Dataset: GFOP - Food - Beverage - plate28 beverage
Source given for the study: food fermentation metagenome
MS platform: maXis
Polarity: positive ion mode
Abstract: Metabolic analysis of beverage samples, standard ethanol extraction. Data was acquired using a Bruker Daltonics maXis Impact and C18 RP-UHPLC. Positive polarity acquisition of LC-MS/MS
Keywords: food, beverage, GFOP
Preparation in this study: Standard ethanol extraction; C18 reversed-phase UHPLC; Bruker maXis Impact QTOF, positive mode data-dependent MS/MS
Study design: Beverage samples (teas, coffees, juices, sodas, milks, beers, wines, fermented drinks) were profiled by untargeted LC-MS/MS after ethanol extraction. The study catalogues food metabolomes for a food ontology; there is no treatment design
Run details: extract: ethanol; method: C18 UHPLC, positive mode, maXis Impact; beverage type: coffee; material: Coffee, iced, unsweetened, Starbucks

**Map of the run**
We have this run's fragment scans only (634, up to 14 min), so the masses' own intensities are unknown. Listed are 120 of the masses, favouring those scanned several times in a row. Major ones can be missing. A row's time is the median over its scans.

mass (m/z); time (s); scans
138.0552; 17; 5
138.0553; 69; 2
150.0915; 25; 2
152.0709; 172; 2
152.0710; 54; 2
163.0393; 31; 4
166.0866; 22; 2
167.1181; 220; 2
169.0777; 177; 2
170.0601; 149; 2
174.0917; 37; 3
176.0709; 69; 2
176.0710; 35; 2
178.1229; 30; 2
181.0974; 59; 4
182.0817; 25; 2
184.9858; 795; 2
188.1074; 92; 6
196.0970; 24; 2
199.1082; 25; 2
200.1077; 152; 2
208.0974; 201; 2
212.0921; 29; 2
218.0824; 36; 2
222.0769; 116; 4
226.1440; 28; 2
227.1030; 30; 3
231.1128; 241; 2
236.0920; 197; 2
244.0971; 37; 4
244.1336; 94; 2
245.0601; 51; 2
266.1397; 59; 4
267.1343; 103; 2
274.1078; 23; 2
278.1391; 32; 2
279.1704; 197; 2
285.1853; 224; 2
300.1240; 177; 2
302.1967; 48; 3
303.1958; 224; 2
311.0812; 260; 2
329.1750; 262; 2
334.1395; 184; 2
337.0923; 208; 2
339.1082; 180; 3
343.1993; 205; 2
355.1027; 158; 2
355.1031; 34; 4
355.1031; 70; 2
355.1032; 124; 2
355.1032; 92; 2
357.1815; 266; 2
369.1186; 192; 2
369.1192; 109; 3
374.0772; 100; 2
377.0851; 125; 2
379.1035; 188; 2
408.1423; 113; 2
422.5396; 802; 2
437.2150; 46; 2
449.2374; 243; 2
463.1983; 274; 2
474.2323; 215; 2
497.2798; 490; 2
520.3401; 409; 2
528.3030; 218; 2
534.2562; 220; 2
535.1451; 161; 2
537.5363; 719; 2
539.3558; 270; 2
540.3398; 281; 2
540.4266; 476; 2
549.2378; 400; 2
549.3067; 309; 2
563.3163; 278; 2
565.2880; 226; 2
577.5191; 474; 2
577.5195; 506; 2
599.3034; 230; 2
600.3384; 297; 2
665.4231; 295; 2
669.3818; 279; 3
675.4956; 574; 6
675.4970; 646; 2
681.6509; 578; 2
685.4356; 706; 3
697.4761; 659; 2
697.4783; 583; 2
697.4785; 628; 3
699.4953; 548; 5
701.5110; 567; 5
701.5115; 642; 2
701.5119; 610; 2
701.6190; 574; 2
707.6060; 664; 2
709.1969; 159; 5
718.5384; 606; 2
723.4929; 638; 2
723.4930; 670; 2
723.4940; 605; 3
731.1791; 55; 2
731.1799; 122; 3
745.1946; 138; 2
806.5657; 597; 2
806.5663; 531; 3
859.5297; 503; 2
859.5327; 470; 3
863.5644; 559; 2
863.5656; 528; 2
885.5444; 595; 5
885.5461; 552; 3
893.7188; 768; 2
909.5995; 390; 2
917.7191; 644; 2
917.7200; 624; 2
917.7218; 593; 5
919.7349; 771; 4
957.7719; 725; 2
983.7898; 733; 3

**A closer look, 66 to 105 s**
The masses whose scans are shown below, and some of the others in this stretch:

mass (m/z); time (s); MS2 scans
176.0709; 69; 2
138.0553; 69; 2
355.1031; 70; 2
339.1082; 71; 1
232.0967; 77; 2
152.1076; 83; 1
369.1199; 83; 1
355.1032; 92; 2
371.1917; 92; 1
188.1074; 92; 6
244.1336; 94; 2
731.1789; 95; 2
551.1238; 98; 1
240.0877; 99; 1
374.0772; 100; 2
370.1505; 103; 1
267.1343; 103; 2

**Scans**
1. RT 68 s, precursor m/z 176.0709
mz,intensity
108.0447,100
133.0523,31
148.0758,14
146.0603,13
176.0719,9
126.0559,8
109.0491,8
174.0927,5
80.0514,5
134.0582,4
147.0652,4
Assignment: Likely formula C10H9NO2 ([M+H]+, ion C10H10NO2+).
Fragment ions: 176.0719: precursor; 148.0758: C9H10NO+ (loss of CO); 146.0603: C9H8NO+ (loss of CH2O); 133.0523: C8H7NO+•; 126.0559: C6H8NO2+ (loss of C4H2); 108.0447: C6H6NO+ (loss of C4H4O)
Ranked candidates for C10H9NO2 [M+H]+: 0.17 Oc1ccc(Cc2ccco2)nc1 (in silico); 0.83 something else

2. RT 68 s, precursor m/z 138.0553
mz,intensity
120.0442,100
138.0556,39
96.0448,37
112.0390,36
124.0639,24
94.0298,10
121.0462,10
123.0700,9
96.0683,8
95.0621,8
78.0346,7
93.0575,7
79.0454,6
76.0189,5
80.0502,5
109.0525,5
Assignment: Ion formula C7H8NO2+; adduct and structure open.
Fragment ions: 138.0556: precursor; 120.0442: C7H6NO+ (loss of H2O); 112.0390: C5H6NO2+ (loss of C2H2); 96.0448: C5H6NO+ (loss of C2H2O); 94.0298: C5H4NO+ (loss of C2H4O); 80.0502: C5H6N+ (loss of C2H2O2); 78.0346: C5H4N+ (loss of C2H4O2)

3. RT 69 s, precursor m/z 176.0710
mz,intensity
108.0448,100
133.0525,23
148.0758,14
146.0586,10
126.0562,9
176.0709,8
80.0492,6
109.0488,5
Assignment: Likely formula C10H9NO2 ([M+H]+, ion C10H10NO2+).
Fragment ions: 176.0709: precursor; 148.0758: C9H10NO+ (loss of CO); 133.0525: C8H7NO+•; 108.0448: C6H6NO+ (loss of C4H4O); 80.0492: C5H6N+ (loss of C5H4O2)
Ranked candidates for C10H9NO2 [M+H]+: 0.17 Oc1ccc(Cc2ccco2)nc1 (in silico); 0.83 something else

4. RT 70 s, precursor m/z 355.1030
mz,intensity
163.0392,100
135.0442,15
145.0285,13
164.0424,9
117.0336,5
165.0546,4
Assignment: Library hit: Chlorogenic Acid; C16H18O9; [M+H]+; O=C(C=Cc1ccc(O)c(O)c1)OC1CC(O)(C(=O)O)CC(O)C1O. Alternative with the same formula: Cryptochlorogenic acid (O=C(C=Cc1ccc(O)c(O)c1)OC1C(O)CC(O)(C(=O)O)CC1O). Belongs to Organic oxygen compounds > Organooxygen compounds.
Fragment ions: 163.0392: C9H7O3+; 145.0285: C9H5O2+; 135.0442: C8H7O2+; 117.0336: C8H5O+

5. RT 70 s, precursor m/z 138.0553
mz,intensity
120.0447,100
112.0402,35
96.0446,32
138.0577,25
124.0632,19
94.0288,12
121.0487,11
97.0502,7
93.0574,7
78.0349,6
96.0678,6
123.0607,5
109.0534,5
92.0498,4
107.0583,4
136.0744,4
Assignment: Ion formula C7H8NO2+; adduct and structure open.
Fragment ions: 120.0447: C7H6NO+ (loss of H2O); 112.0402: C5H6NO2+ (loss of C2H2); 96.0446: C5H6NO+ (loss of C2H2O); 94.0288: C5H4NO+ (loss of C2H4O); 92.0498: C6H6N+ (loss of CH2O2); 78.0349: C5H4N+ (loss of C2H4O2)

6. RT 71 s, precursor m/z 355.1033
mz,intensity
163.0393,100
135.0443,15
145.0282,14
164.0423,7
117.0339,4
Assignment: [M+H]+, C16H18O9, O=C(C=Cc1ccc(O)c(O)c1)OC1CC(O)(C(=O)O)CC(O)C1O, Chlorogenic Acid [level 2] Could also be Cryptochlorogenic acid (O=C(C=Cc1ccc(O)c(O)c1)OC1C(O)CC(O)(C(=O)O)CC1O).
Fragment ions: 163.0393: C9H7O3+; 145.0282: C9H5O2+; 135.0443: C8H7O2+; 117.0339: C8H5O+

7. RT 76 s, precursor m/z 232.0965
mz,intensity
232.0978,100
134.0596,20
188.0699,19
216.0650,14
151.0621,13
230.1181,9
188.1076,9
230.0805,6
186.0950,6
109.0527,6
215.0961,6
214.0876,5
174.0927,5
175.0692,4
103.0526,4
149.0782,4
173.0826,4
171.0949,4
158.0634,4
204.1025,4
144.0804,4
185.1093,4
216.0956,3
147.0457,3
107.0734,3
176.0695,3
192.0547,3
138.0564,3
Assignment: Tentative composition C13H14NO3+.
Fragment ions: 232.0978: precursor; 216.0650: C12H10NO3+ (loss of CH4); 214.0876: C13H12NO2+ (loss of H2O); 204.1025: C12H14NO2+ (loss of CO); 188.1076: C12H14NO+ (loss of CO2); 188.0699: C11H10NO2+ (loss of C2H4O); 151.0621: C8H9NO2+•; 144.0804: C10H10N+ (loss of C3H4O3); 134.0596: C8H8NO+ (loss of C5H6O2); 109.0527: C6H7NO+•; 107.0734: C7H9N+•

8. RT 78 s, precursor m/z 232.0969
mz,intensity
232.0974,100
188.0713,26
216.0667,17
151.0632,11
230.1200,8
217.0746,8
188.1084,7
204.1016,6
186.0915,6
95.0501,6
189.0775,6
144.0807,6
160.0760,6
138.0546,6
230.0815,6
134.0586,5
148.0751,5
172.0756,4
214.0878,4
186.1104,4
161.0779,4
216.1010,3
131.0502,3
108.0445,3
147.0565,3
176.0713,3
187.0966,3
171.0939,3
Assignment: Likely formula C13H13NO3 ([M+H]+, ion C13H14NO3+).
Fragment ions: 232.0974: precursor; 217.0746: C12H11NO3+•; 216.0667: C12H10NO3+ (loss of CH4); 204.1016: C12H14NO2+ (loss of CO); 188.0713: C11H10NO2+ (loss of C2H4O); 186.0915: C12H12NO+ (loss of CH2O2); 176.0713: C10H10NO2+ (loss of C3H4O); 172.0756: C11H10NO+ (loss of C2H4O2); 160.0760: C10H10NO+ (loss of C3H4O2); 151.0632: C8H9NO2+•; 148.0751: C9H10NO+ (loss of C4H4O2); 144.0807: C10H10N+ (loss of C3H4O3); 138.0546: C7H8NO2+ (loss of C6H6O); 131.0502: C9H7O+; 108.0445: C6H6NO+; 95.0501: C6H7O+

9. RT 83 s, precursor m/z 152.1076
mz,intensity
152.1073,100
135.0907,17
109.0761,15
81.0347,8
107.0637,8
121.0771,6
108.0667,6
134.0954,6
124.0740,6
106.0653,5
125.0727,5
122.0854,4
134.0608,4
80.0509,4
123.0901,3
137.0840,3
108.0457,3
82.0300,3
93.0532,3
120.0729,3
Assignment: Tentative composition C9H14NO+.

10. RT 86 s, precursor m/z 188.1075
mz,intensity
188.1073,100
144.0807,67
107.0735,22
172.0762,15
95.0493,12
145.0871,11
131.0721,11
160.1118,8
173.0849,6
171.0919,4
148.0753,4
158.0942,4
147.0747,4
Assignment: Ion formula C12H14NO+; adduct and structure open. Class: Pyridines and derivatives.
Fragment ions: 188.1073: precursor; 172.0762: C11H10NO+ (loss of CH4); 160.1118: C11H14N+ (loss of CO); 148.0753: C9H10NO+ (loss of C3H4); 144.0807: C10H10N+ (loss of C2H4O); 107.0735: C7H9N+•; 95.0493: C6H7O+ (loss of C6H7N)

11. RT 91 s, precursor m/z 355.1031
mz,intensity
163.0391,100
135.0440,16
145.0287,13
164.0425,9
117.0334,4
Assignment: Chlorogenic Acid, C16H18O9, [M+H]+, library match (level 2). SMILES O=C(C=Cc1ccc(O)c(O)c1)OC1CC(O)(C(=O)O)CC(O)C1O The isomer Cryptochlorogenic acid (O=C(C=Cc1ccc(O)c(O)c1)OC1C(O)CC(O)(C(=O)O)CC1O) fits about as well.
Fragment ions: 163.0391: C9H7O3+; 145.0287: C9H5O2+; 135.0440: C8H7O2+; 117.0334: C8H5O+

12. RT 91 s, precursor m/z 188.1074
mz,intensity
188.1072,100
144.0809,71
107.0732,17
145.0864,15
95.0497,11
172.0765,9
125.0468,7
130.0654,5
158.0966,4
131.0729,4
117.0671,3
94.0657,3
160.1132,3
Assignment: Ion formula C12H14NO+; adduct and structure open. Class: Pyridines and derivatives.
Fragment ions: 188.1072: precursor; 172.0765: C11H10NO+ (loss of CH4); 160.1132: C11H14N+ (loss of CO); 158.0966: C11H12N+ (loss of CH2O); 144.0809: C10H10N+ (loss of C2H4O); 130.0654: C9H8N+ (loss of C3H6O); 107.0732: C7H9N+•; 95.0497: C6H7O+ (loss of C6H7N); 94.0657: C6H8N+ (loss of C6H6O)

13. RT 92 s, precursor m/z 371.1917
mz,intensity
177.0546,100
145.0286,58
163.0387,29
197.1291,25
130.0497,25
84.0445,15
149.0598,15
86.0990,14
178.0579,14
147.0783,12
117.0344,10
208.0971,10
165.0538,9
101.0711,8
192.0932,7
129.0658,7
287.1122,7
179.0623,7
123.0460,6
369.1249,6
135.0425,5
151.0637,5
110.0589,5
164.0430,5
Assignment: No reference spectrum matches. No formula scored well. Small ions: 130.0497 C5H8NO3+, 129.0658 C5H9N2O2+, 101.0711 C4H9N2O+, 84.0445 C4H6NO+.

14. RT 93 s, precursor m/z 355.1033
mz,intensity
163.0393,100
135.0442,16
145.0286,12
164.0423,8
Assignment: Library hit: Chlorogenic Acid; C16H18O9; [M+H]+; O=C(C=Cc1ccc(O)c(O)c1)OC1CC(O)(C(=O)O)CC(O)C1O. Alternative with the same formula: Cryptochlorogenic acid (O=C(C=Cc1ccc(O)c(O)c1)OC1C(O)CC(O)(C(=O)O)CC1O). (Organic oxygen compounds > Organooxygen compounds).
Fragment ions: 163.0393: C9H7O3+; 145.0286: C9H5O2+; 135.0442: C8H7O2+

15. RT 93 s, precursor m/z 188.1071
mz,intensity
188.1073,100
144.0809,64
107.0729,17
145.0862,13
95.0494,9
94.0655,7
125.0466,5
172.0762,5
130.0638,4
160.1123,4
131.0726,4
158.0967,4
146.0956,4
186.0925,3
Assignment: Ion formula C12H14NO+; adduct and structure open. Class: Pyridines and derivatives.
Fragment ions: 188.1073: precursor; 172.0762: C11H10NO+ (loss of CH4); 160.1123: C11H14N+ (loss of CO); 158.0967: C11H12N+ (loss of CH2O); 144.0809: C10H10N+ (loss of C2H4O); 107.0729: C7H9N+•; 95.0494: C6H7O+ (loss of C6H7N); 94.0655: C6H8N+ (loss of C6H6O)

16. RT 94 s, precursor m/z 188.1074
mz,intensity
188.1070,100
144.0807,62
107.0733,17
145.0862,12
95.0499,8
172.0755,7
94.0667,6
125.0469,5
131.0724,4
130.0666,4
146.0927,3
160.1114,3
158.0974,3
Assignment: Ion formula C12H14NO+; adduct and structure open. Class: Pyridines and derivatives.
Fragment ions: 188.1070: precursor; 172.0755: C11H10NO+ (loss of CH4); 160.1114: C11H14N+ (loss of CO); 158.0974: C11H12N+ (loss of CH2O); 144.0807: C10H10N+ (loss of C2H4O); 107.0733: C7H9N+•; 95.0499: C6H7O+ (loss of C6H7N)

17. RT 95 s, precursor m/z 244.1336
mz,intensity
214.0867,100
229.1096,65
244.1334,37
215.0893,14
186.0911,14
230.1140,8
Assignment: Likely formula C15H17NO2 ([M+H]+, ion C15H18NO2+).
Fragment ions: 244.1334: precursor; 229.1096: C14H15NO2+•; 214.0867: C13H12NO2+ (loss of C2H6); 186.0911: C12H12NO+ (loss of C3H6O)
Ranked candidates for C15H17NO2 [M+H]+: 0.13 5,8-dimethoxy-1,2,3,4-tetrahydroacridine, COc1ccc(OC)c2nc3c(cc12)CCCC3; 0.87 something else

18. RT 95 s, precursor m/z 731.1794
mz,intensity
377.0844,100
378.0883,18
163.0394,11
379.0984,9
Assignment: Elutes with scan 11, and the two masses fit one molecule, C16H18O9, as [M+H]+ there and [2M+Na]+ here. So this ion is probably C32H36NaO18+.
Fragment ions: 379.0984: C25H15O4+; 377.0844: C16H18NaO9+; 163.0394: C9H7O3+

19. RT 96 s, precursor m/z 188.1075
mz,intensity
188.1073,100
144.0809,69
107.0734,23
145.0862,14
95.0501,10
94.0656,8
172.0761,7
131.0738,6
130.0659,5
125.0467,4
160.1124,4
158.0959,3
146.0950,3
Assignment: Ion formula C12H14NO+; adduct and structure open. Class: Pyridines and derivatives.
Fragment ions: 188.1073: precursor; 172.0761: C11H10NO+ (loss of CH4); 160.1124: C11H14N+ (loss of CO); 158.0959: C11H12N+ (loss of CH2O); 144.0809: C10H10N+ (loss of C2H4O); 130.0659: C9H8N+ (loss of C3H6O); 107.0734: C7H9N+•; 95.0501: C6H7O+ (loss of C6H7N); 94.0656: C6H8N+ (loss of C6H6O)

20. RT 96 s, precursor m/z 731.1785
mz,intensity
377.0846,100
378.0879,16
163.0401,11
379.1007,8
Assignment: Appears at about the same time as scan 11, and the two masses fit one molecule, C16H18O9, as [M+H]+ there and [2M+Na]+ here. So this ion is probably C32H36NaO18+.
Fragment ions: 379.1007: C16H20NaO9+; 377.0846: C16H18NaO9+; 163.0401: C9H7O3+

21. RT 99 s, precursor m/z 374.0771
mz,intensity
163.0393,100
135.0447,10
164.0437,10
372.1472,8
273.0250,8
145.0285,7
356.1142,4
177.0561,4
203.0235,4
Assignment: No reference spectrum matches. Formula candidates: C15H15F3N3O3S+, score 0.62. If right, neutral C15H14F3N3O3S, [M+H]+.

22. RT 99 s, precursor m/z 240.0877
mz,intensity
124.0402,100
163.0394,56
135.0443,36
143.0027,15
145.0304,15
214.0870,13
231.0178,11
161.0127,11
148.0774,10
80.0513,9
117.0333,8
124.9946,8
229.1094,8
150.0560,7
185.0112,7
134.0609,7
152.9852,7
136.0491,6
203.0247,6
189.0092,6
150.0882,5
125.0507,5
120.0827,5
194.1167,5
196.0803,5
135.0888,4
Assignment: Tentative composition C11H14NO5+.
Fragment ions: 163.0394: C9H7O3+ (loss of C2H7NO2); 150.0560: C8H8NO2+ (loss of C3H6O3); 135.0443: C8H7O2+; 134.0609: C8H8NO+; 124.0402: C6H6NO2+; 117.0333: C8H5O+

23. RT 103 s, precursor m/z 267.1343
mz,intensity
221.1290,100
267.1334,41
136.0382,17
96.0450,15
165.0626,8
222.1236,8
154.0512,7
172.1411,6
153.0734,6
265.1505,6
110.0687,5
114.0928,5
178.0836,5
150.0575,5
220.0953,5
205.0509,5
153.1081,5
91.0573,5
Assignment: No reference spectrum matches. Formula candidates: C13H19N2O4+, score 0.39. Precursor loses CH2O2 to 221.1290. Small ions: 96.0450 C5H6NO+.

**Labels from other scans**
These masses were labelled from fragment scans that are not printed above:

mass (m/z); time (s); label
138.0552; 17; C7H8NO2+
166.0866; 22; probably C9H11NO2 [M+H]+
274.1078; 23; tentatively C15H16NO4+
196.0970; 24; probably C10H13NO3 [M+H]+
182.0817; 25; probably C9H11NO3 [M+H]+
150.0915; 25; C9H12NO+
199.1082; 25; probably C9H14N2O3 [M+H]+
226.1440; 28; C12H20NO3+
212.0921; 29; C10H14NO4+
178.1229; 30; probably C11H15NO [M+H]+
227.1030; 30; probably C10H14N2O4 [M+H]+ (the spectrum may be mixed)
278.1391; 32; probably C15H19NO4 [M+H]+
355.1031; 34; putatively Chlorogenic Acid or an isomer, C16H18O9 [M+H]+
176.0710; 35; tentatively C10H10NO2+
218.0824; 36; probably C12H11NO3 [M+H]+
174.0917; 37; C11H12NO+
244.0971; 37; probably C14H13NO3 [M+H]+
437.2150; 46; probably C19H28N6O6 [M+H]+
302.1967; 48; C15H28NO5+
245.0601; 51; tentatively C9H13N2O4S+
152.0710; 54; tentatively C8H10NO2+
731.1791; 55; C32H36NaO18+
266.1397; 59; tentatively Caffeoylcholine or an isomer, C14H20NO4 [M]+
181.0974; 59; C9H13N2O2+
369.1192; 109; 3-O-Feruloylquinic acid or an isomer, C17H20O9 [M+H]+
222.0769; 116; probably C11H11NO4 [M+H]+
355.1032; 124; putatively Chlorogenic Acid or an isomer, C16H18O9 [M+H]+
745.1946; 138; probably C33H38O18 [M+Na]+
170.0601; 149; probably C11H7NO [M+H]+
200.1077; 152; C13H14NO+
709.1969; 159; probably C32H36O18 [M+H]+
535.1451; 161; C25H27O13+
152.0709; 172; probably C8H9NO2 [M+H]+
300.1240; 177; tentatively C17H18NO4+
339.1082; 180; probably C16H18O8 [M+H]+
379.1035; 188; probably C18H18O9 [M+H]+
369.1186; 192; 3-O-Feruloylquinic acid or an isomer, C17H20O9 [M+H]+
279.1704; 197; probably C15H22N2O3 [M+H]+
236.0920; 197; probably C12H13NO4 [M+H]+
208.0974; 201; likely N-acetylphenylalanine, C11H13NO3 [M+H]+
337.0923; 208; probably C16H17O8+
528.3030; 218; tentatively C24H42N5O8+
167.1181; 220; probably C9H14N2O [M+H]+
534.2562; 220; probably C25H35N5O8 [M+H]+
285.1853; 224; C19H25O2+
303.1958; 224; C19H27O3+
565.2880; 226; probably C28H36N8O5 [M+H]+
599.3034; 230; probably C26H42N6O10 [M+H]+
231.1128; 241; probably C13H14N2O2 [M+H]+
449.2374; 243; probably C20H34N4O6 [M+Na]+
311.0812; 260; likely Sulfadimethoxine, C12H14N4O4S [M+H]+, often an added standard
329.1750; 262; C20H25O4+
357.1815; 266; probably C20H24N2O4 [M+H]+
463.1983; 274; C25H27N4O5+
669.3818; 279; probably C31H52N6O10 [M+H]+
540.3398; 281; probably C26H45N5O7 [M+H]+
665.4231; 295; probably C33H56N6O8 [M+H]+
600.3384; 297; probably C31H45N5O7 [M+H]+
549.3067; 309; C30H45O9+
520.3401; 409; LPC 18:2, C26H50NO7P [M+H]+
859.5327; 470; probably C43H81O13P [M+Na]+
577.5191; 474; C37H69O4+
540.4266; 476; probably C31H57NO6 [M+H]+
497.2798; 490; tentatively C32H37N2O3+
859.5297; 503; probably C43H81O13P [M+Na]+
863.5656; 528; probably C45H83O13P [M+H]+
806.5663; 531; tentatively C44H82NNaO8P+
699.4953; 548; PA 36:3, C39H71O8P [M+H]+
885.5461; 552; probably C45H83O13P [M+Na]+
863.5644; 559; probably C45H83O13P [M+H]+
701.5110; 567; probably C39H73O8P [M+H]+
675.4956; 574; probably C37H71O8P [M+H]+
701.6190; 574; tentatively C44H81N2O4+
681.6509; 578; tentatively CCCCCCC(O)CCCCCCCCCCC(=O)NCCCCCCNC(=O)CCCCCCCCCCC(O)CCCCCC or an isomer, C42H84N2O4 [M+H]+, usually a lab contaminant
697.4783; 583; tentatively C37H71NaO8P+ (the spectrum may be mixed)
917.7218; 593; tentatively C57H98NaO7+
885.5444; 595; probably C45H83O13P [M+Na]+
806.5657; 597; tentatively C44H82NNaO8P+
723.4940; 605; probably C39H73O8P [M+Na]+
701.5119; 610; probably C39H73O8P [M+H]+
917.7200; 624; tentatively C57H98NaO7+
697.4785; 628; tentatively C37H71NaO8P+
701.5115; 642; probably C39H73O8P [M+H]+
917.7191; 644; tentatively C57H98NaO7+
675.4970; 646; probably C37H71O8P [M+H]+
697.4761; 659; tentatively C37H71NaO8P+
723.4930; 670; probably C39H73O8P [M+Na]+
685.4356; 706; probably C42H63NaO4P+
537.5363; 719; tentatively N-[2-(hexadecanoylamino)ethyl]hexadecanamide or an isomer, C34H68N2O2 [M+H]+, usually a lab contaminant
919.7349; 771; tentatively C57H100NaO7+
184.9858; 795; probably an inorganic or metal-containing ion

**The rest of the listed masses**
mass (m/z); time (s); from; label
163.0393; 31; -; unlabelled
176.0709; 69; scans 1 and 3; probably C10H9NO2 [M+H]+
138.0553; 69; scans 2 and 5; C7H8NO2+
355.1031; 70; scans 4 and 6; putatively Chlorogenic Acid or an isomer, C16H18O9 [M+H]+
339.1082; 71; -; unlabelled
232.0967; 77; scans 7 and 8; probably C13H13NO3 [M+H]+
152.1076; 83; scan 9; tentatively C9H14NO+
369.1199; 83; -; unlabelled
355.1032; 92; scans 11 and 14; putatively Chlorogenic Acid or an isomer, C16H18O9 [M+H]+
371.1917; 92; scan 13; unlabelled
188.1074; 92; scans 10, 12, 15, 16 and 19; C12H14NO+
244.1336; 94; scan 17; probably C15H17NO2 [M+H]+
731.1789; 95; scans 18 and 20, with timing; probably [2M+Na]+ of the molecule that gives 355.1032 (putatively Chlorogenic Acid or an isomer)
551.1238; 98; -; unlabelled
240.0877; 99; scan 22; tentatively C11H14NO5+
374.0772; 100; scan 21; unlabelled
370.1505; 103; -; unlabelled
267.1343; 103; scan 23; unlabelled
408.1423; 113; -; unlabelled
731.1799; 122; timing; probably [2M+Na]+ of the molecule that gives 355.1032 (putatively Chlorogenic Acid or an isomer)
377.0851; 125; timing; probably [M+Na]+ of the molecule that gives 355.1032 (putatively Chlorogenic Acid or an isomer)
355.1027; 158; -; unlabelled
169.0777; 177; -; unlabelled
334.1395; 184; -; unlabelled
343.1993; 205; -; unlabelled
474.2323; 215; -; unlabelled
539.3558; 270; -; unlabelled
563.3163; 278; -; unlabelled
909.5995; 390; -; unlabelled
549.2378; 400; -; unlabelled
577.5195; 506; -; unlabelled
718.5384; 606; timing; probably [M+NH4]+ of the molecule that gives 701.5119 (C39H73O8P)
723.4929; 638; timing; probably [M+Na]+ of the molecule that gives 701.5115 (C39H73O8P)
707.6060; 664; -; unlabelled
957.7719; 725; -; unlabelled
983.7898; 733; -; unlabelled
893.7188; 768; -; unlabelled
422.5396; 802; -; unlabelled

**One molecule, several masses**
- At 92 s, 2 masses probably come from one molecule, putatively Chlorogenic Acid or an isomer (C16H18O9): 355.1032 [M+H]+ and 731.1789 [2M+Na]+.
- At 124 s, 3 masses probably come from one molecule, putatively Chlorogenic Acid or an isomer (C16H18O9): 355.1032 [M+H]+, 377.0851 [M+Na]+ and 731.1799 [2M+Na]+.
- At 610 s, 2 masses probably come from one molecule, C39H73O8P: 701.5119 [M+H]+ and 718.5384 [M+NH4]+.
- At 642 s, 2 masses probably come from one molecule, C39H73O8P: 701.5115 [M+H]+ and 723.4929 [M+Na]+.